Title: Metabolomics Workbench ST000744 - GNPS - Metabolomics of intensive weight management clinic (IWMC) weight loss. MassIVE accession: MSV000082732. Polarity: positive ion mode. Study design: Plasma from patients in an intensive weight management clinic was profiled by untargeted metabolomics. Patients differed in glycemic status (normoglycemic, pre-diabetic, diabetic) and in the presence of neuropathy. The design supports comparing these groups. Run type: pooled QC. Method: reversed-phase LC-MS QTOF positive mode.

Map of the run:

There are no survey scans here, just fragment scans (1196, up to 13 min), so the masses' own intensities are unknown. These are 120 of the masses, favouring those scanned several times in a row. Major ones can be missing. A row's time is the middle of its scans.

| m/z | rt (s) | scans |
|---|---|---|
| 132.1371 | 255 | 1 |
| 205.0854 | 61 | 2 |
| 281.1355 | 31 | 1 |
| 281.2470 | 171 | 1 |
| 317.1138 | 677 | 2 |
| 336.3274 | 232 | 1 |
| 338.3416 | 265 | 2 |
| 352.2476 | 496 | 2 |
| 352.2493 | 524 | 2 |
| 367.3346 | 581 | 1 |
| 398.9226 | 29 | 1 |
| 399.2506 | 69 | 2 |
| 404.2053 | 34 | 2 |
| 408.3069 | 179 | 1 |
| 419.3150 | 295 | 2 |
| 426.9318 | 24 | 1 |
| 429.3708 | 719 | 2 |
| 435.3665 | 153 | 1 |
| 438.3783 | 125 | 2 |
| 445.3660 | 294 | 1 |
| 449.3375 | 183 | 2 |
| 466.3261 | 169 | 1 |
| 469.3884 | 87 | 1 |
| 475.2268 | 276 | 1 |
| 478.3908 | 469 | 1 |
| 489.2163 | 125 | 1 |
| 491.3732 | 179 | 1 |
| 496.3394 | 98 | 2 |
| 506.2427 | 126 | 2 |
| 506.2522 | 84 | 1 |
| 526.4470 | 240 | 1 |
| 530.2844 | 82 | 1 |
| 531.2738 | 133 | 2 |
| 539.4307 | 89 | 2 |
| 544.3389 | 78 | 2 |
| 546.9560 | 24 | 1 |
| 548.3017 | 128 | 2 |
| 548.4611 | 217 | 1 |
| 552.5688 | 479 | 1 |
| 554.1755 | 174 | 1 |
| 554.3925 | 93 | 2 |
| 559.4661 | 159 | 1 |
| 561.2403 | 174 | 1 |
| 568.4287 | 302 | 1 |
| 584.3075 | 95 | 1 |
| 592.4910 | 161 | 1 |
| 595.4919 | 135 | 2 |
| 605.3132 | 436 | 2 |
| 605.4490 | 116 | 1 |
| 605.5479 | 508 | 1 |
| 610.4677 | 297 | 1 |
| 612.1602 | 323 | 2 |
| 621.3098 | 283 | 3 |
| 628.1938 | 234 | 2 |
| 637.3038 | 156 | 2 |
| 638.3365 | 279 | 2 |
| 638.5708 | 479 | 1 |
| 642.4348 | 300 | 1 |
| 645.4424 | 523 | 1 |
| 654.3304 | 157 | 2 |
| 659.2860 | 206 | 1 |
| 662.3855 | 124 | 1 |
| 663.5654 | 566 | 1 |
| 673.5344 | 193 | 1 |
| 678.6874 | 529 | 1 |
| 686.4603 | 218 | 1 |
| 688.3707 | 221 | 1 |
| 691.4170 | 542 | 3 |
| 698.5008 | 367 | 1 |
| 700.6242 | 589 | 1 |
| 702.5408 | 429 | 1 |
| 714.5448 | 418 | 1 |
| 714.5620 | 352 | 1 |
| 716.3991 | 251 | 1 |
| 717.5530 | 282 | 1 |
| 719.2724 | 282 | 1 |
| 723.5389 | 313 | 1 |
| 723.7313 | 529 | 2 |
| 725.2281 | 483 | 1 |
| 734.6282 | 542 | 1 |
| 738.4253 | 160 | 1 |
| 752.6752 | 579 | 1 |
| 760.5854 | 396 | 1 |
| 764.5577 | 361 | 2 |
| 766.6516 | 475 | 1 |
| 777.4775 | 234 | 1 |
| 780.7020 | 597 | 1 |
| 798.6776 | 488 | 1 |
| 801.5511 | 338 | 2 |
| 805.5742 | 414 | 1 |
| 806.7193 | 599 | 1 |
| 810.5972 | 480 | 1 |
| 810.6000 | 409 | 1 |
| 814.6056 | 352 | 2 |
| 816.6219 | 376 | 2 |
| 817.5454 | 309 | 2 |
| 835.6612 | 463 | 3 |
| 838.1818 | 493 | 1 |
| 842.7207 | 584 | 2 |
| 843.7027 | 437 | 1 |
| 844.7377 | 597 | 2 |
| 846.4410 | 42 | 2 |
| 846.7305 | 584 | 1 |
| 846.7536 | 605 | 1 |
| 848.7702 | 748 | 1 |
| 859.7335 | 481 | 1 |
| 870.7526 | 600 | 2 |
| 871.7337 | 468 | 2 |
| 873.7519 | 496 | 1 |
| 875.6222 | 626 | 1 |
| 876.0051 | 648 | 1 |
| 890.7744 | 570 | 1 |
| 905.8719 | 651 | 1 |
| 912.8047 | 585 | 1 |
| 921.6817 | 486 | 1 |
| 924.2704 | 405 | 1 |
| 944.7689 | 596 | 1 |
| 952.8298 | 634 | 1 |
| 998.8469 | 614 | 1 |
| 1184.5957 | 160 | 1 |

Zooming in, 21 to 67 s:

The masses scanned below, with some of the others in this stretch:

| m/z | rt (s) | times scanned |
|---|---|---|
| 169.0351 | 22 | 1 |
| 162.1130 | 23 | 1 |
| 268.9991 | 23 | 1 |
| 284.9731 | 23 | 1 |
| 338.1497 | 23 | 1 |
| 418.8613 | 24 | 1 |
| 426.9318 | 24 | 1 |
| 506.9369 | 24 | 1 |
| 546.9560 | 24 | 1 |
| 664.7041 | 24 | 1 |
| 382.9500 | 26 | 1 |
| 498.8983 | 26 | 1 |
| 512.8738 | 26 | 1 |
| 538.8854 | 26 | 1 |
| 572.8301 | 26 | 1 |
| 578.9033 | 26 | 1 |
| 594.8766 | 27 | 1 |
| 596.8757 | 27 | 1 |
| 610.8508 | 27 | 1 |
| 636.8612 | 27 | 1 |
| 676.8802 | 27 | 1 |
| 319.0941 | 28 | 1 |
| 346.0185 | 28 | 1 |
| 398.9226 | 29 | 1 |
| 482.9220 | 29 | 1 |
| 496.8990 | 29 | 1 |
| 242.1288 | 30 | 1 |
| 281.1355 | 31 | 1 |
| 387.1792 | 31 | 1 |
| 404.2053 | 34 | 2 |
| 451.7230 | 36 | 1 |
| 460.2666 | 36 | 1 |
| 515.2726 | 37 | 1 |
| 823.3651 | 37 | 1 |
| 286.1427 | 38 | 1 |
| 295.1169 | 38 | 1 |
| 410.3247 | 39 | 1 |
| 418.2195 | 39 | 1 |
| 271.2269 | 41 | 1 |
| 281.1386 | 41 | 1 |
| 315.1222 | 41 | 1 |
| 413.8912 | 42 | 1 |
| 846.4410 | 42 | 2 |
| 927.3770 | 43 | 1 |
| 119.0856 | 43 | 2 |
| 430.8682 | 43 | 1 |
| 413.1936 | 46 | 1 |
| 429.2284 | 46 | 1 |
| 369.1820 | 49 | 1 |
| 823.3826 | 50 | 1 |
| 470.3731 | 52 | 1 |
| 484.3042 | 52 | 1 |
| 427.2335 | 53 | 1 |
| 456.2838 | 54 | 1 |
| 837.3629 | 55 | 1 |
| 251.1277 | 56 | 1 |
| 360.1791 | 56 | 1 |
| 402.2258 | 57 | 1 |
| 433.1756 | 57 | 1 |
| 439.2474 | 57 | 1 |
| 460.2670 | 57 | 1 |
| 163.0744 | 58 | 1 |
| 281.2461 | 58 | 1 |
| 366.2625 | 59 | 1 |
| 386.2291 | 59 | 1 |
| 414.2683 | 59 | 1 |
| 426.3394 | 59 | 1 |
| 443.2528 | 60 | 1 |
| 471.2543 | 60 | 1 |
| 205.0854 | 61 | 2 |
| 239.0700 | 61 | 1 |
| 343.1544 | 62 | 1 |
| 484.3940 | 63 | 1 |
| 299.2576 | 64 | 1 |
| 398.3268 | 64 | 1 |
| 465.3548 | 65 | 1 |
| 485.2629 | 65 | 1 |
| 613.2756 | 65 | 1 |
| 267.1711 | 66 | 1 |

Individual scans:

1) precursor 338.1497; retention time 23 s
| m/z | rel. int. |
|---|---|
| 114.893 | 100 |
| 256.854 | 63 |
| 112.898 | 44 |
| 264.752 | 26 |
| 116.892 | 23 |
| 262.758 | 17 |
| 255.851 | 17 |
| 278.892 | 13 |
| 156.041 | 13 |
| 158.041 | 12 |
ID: Ion formula C19H20N3O3+; adduct and structure open. This scan alone may not settle the call. Some main peaks are unassigned, so the spectrum may be mixed.

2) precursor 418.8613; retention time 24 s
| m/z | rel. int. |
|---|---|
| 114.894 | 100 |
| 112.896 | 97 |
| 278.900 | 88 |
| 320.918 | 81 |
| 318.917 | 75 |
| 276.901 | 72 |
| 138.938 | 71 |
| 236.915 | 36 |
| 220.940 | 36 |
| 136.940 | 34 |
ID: Likely inorganic or metal-containing ion.

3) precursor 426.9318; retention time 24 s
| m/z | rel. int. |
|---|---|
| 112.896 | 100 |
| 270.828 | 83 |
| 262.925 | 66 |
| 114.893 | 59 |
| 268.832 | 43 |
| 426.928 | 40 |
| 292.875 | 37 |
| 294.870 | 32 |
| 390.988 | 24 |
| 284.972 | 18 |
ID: Likely inorganic or metal-containing ion.

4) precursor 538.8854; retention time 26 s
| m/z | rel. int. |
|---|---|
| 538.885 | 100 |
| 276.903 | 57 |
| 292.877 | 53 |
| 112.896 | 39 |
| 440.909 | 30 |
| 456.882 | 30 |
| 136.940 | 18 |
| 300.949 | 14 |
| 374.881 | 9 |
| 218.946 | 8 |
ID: Likely inorganic or metal-containing ion.

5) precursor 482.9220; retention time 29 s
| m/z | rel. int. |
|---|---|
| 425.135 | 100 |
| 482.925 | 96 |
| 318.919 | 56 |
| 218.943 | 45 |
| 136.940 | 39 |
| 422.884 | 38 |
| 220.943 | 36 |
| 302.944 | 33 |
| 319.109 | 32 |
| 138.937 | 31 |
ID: Likely inorganic or metal-containing ion. This scan alone may not settle the call.

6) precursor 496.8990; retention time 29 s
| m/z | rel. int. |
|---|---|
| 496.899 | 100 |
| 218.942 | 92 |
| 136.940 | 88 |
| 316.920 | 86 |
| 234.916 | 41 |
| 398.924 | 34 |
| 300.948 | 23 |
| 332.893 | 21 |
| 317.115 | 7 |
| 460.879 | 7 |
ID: Likely inorganic or metal-containing ion.

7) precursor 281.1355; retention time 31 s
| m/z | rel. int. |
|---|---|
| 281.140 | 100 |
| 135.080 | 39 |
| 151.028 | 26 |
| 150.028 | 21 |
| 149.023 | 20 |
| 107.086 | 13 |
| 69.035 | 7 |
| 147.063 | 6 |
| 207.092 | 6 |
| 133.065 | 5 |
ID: Ion formula probably C15H21O5+. This scan alone may not settle the call.
Peak formulas, by exact mass:
- m/z 281.140 C15H21O5+ precursor
- m/z 149.023 C8H5O3+
- m/z 135.080 C9H11O+
- m/z 133.065 C9H9O+
- m/z 107.086 C8H11+

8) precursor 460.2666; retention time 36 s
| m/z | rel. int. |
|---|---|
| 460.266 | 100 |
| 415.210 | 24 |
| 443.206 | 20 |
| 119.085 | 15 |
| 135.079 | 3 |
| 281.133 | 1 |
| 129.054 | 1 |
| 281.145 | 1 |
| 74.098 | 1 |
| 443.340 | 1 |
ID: Precursor loses C2H7N to 415.210. Low-mass fragments fit 119.085 C9H11+. No confident formula. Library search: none.

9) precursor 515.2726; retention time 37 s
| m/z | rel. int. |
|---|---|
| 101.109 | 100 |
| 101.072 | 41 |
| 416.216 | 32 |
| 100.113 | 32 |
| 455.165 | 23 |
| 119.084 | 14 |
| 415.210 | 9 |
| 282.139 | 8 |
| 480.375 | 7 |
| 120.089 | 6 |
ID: Low-mass fragments fit 101.072 C4H9N2O+. No confident formula. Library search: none.

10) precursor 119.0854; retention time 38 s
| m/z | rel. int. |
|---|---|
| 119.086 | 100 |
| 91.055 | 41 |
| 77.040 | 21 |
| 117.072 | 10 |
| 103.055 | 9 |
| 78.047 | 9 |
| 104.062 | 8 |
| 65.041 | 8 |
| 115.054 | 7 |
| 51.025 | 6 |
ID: Ion formula probably C9H11+. Possibly formed in the source.

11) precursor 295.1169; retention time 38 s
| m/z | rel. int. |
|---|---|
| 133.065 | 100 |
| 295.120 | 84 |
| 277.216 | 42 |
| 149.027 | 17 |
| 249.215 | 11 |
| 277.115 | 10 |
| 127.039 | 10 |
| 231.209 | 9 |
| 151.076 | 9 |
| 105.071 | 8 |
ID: Precursor loses C6H10O5 to 133.065. Low-mass fragments fit 151.076 C9H11O2+, 105.071 C8H9+. No confident formula. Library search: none.

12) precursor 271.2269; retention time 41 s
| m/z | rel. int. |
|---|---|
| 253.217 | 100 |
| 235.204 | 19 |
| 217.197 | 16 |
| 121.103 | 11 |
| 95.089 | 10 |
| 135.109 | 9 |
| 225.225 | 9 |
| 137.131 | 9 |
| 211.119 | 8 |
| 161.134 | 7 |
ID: Ion formula C16H31O3+; adduct and structure open. This scan alone may not settle the call.
Peak formulas, by exact mass:
- m/z 253.217 C16H29O2+
- m/z 217.197 C16H25+

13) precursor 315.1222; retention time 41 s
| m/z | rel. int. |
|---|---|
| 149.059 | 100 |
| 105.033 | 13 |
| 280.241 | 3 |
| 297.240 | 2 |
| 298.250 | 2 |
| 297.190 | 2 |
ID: Likely Diethylene glycol dibenzoate, O=C(OCCOCCOC(=O)c1ccccc1)c1ccccc1 (C18H18O5, [M+H]+). Likely class: Benzene and substituted derivatives.
Peak formulas, by exact mass:
- m/z 149.059 C9H9O2+ (*CCOC(=O)c1ccccc1)
- m/z 105.033 C7H5O+ benzoyl
Candidates for C18H18O5 [M+H]+, with the chance of each:
- Diethylene glycol dibenzoate, O=C(OCCOCCOC(=O)c1ccccc1)c1ccccc1, p=0.88
- not listed, p=0.12

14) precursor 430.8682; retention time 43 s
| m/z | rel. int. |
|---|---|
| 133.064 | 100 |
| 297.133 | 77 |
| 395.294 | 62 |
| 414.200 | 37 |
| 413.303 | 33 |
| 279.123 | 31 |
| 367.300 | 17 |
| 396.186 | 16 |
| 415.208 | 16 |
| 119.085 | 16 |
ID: Low-mass fragments fit 119.085 C9H11+. No confident formula. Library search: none.

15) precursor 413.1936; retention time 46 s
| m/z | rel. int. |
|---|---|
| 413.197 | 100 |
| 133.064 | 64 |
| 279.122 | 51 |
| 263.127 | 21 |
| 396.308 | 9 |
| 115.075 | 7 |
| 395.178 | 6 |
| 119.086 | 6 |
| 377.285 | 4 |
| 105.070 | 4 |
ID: Likely formula C24H28O6 ([M+H]+, ion C24H29O6+).
Peak formulas, by exact mass:
- m/z 413.197 C24H29O6+ precursor
- m/z 279.122 C15H19O5+
- m/z 263.127 C15H19O4+
- m/z 133.064 C9H9O+
- m/z 119.086 C9H11+
- m/z 115.075 C6H11O2+
- m/z 105.070 C8H9+

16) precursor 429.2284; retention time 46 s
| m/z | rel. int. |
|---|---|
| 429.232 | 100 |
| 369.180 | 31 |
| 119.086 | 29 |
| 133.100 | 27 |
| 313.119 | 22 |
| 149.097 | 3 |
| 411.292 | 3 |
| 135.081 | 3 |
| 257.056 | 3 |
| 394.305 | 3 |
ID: Low-mass fragments fit 149.097 C10H13O+, 119.086 C9H11+. No confident formula. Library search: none.

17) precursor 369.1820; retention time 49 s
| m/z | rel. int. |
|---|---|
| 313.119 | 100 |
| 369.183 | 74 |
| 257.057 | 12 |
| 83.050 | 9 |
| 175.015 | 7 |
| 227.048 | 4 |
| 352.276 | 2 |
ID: Ion formula probably C21H25N2O4+.
Peak formulas, by exact mass:
- m/z 369.183 C21H25N2O4+ precursor
- m/z 313.119 C17H17N2O4+
- m/z 257.057 C13H9N2O4+
- m/z 83.050 C5H7O+

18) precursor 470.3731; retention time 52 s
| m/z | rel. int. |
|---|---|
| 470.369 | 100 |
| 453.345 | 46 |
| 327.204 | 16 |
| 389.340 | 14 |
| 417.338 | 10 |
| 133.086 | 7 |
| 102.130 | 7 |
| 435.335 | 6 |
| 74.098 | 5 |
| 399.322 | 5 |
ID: Precursor loses H2O + NH3 to 435.335. No confident formula. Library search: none.

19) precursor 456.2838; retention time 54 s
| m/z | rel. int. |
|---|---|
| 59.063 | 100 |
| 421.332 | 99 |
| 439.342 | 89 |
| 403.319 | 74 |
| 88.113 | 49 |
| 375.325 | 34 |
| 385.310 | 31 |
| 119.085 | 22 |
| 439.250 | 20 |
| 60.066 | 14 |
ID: Low-mass fragments fit 119.085 C9H11+, 88.113 C5H14N+. No confident formula. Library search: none.

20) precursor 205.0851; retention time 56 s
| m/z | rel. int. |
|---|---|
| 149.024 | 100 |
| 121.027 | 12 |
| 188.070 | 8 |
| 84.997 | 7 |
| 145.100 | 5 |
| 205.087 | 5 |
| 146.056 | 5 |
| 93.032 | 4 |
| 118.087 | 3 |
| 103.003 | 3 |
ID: Tentatively Monobutyl phthalate, CCCCOC(=O)c1ccccc1C(=O)O (C12H14O4, [M+H-H2O]+). Likely class: Benzene and substituted derivatives. This scan alone may not settle the call.
Peak formulas, by exact mass:
- m/z 205.087 C12H13O3+ precursor
- m/z 149.024 C8H5O3+
Candidates for C12H14O4 [M+H-H2O]+, with the chance of each:
- Monobutyl phthalate, CCCCOC(=O)c1ccccc1C(=O)O, p=0.69
- not listed, p=0.31

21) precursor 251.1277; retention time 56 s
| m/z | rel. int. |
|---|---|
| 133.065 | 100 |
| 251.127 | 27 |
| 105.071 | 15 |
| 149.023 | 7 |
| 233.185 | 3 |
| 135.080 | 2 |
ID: Likely formula C14H18O4 ([M+H]+, ion C14H19O4+). Likely class: Benzene and substituted derivatives.
Peak formulas, by exact mass:
- m/z 251.127 C14H19O4+ precursor
- m/z 149.023 C8H5O3+
- m/z 133.065 C9H9O+

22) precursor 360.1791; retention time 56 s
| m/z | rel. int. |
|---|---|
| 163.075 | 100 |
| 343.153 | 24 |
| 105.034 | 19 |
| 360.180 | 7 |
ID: Tentatively Di(propylene glycol) dibenzoate, CC(COCC(C)OC(=O)c1ccccc1)OC(=O)c1ccccc1 or a related isomer (C20H22O5, [M+NH4]+).
Peak formulas, by exact mass:
- m/z 360.180 C20H26NO5+ precursor
- m/z 343.153 C20H23O5+
- m/z 163.075 C10H11O2+
- m/z 105.034 C7H5O+
Candidates for C20H22O5 [M+NH4]+, with the chance of each:
- Di(propylene glycol) dibenzoate, CC(COCC(C)OC(=O)c1ccccc1)OC(=O)c1ccccc1, p=0.40
- 3-(3-benzoyloxypropoxy)propyl benzoate, O=C(OCCCOCCCOC(=O)c1ccccc1)c1ccccc1, p=0.08
- 2-(2-benzoyloxypropoxy)propyl benzoate, CC(COC(=O)c1ccccc1)OCC(C)OC(=O)c1ccccc1, p=0.04
- 2-(1-benzoyloxypropan-2-yloxy)propyl benzoate, CC(COC(=O)c1ccccc1)OC(C)COC(=O)c1ccccc1, p=0.03
- not listed, p=0.45

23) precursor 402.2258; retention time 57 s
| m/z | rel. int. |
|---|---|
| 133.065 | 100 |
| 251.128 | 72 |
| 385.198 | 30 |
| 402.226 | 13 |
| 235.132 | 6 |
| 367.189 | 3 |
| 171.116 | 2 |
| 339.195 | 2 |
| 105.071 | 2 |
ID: Ion formula probably C23H32NO5+.
Peak formulas, by exact mass:
- m/z 402.226 C23H32NO5+ precursor
- m/z 385.198 C23H29O5+
- m/z 251.128 C14H19O4+
- m/z 235.132 C14H19O3+
- m/z 133.065 C9H9O+

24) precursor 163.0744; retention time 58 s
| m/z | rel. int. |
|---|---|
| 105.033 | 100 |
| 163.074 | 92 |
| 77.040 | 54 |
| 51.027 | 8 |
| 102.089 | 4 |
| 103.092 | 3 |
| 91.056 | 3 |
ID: Ion formula probably C10H11O2+. Possibly formed in the source.
Peak formulas, by exact mass:
- m/z 163.074 C10H11O2+ precursor
- m/z 105.033 C7H5O+

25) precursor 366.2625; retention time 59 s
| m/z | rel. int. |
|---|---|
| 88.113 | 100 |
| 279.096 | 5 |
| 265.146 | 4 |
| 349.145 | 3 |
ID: Low-mass fragments fit 88.113 C5H14N+. Candidate ion formulas, none certain: C21H36NO4+, score 0.63. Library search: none.

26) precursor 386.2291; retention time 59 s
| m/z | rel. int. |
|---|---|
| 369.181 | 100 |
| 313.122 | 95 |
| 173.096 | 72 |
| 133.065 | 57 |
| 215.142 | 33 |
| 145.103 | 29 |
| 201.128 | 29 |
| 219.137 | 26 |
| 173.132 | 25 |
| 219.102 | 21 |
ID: Low-mass fragments fit 173.132 C13H17+. No confident formula. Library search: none.

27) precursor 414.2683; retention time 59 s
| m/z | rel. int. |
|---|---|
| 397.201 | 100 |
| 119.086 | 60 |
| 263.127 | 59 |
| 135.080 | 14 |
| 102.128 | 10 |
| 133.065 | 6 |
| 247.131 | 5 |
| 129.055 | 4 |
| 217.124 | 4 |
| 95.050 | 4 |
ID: Low-mass fragments fit 119.086 C9H11+, 102.128 C6H16N+. No confident formula. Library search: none.

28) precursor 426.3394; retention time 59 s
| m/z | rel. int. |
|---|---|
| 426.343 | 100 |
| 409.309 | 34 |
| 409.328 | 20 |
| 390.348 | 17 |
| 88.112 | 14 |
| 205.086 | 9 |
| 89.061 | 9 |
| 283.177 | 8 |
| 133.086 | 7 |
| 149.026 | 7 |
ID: Ion formula probably C21H48NO7+. This scan alone may not settle the call.

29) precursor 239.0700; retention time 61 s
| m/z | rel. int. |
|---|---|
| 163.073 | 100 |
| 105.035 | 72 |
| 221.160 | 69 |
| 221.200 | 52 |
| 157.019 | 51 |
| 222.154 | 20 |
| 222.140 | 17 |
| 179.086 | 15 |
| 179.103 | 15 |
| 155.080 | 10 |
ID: Ion formula probably C15H11O3+. This spectrum alone may not be enough to confirm it. Some main peaks are unassigned, so the spectrum may be mixed.

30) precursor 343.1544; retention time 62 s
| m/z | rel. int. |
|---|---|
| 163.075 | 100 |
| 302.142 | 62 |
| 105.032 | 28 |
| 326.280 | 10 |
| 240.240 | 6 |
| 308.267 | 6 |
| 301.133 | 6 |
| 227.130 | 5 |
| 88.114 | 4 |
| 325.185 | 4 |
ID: Candidate ion formulas, none certain: C21H19N4O+, score 0.21. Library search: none.

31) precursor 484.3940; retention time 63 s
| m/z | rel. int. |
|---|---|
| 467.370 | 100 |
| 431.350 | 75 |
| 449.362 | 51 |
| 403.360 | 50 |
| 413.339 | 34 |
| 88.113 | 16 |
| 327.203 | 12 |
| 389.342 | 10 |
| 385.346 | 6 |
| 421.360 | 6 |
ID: Precursor loses NH3 to 467.370. Low-mass fragments fit 88.113 C5H14N+. No confident formula. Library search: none.

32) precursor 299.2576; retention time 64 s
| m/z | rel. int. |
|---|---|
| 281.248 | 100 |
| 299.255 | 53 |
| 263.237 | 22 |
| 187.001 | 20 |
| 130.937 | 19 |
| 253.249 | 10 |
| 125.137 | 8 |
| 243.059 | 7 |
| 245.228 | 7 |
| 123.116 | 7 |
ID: Precursor loses H2O to 281.248, 2 H2O to 263.237. Candidate ion formulas, none certain: C18H35O3+, score 0.92. Assuming C18H35O3+: fragment formulas: 281.248 C18H33O2+, 263.237 C18H31O+, 245.228 C18H29+, 123.116 C9H15+. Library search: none.

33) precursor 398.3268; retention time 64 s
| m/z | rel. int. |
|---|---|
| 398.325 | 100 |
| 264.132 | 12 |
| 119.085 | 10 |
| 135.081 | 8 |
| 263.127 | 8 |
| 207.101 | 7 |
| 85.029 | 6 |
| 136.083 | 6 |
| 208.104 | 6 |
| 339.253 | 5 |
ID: Ion formula probably C23H44NO4+.

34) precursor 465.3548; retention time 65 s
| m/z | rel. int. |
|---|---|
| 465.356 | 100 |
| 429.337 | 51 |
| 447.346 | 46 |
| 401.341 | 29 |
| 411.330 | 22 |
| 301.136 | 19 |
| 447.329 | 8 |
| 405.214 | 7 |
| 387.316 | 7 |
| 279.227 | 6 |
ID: Ion formula probably C28H49O5+.
Peak formulas, by exact mass:
- m/z 465.356 C28H49O5+ precursor
- m/z 447.346 C28H47O4+
- m/z 429.337 C28H45O3+
- m/z 401.341 C27H45O2+

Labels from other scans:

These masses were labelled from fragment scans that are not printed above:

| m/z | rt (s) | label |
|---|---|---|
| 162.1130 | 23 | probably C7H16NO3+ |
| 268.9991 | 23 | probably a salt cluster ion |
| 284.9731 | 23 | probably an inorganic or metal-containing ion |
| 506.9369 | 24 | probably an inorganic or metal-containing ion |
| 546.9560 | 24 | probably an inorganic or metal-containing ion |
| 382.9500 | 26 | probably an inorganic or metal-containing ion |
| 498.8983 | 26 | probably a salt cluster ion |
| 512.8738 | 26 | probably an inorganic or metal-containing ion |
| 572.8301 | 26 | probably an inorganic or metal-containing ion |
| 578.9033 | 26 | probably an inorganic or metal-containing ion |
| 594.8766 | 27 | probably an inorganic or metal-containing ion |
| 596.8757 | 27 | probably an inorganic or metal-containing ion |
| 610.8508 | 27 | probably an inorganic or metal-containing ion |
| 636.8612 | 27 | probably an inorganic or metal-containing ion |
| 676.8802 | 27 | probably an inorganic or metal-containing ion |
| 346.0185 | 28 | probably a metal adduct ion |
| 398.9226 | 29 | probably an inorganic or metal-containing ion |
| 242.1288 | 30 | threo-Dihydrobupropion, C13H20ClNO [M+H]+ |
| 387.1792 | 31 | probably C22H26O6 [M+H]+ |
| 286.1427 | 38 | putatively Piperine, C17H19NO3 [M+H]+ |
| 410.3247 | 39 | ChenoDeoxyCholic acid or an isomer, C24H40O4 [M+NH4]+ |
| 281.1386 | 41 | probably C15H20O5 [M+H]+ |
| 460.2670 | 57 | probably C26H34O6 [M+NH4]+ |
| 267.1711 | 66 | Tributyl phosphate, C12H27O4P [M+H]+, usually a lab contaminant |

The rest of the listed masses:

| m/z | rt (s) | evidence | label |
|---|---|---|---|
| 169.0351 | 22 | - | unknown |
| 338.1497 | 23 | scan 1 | probably C19H20N3O3+ (the spectrum may be mixed) |
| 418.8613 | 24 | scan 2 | probably an inorganic or metal-containing ion |
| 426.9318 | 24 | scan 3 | probably an inorganic or metal-containing ion |
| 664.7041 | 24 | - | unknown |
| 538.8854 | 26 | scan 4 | probably an inorganic or metal-containing ion |
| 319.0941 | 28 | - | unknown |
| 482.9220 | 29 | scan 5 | probably an inorganic or metal-containing ion |
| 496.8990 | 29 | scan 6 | probably an inorganic or metal-containing ion |
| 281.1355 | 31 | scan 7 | tentatively C15H21O5+ |
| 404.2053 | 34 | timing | probably [M+NH4]+ of the molecule that gives 387.1792 (C22H26O6) |
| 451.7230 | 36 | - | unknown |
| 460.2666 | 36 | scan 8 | unknown |
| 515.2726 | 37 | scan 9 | unknown |
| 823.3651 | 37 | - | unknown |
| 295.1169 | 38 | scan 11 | unknown |
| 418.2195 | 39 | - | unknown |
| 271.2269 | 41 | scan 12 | probably C16H31O3+ |
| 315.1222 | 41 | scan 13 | likely Diethylene glycol dibenzoate, C18H18O5 [M+H]+, usually a lab contaminant |
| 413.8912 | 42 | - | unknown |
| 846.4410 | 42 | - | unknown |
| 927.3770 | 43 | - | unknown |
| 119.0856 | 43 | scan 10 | tentatively C9H11+ |
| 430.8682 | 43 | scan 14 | unknown |
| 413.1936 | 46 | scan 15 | probably C24H28O6 [M+H]+ |
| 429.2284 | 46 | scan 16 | unknown |
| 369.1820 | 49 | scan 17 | tentatively C21H25N2O4+ |
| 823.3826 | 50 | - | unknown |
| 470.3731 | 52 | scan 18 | unknown |
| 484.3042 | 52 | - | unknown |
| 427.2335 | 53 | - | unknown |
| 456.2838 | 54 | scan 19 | unknown |
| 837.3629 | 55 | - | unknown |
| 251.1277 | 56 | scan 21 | probably C14H18O4 [M+H]+ |
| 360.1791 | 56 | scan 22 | tentatively Di(propylene glycol) dibenzoate or an isomer, C20H22O5 [M+NH4]+, usually a lab contaminant |
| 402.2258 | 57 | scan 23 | tentatively C23H32NO5+ |
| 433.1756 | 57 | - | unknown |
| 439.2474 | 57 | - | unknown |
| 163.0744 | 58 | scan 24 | tentatively C10H11O2+ |
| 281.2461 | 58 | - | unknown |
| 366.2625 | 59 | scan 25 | unknown |
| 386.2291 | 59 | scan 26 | unknown |
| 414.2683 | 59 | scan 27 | unknown |
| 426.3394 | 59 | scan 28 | tentatively C21H48NO7+ |
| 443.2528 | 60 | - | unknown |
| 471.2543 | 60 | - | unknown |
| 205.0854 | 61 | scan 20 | tentatively Monobutyl phthalate, C12H14O4 [M+H-H2O]+, usually a lab contaminant |
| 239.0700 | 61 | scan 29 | tentatively C15H11O3+ (the spectrum may be mixed) |
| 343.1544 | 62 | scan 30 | unknown |
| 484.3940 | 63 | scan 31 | unknown |
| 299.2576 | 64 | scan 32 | unknown |
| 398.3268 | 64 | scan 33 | tentatively C23H44NO4+ |
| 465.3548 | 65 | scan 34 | tentatively C28H49O5+ |
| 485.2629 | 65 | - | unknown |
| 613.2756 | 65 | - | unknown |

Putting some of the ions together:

- At 31 s, 2 masses probably come from one molecule, C22H26O6: 387.1792 [M+H]+ and 404.2053 [M+NH4]+.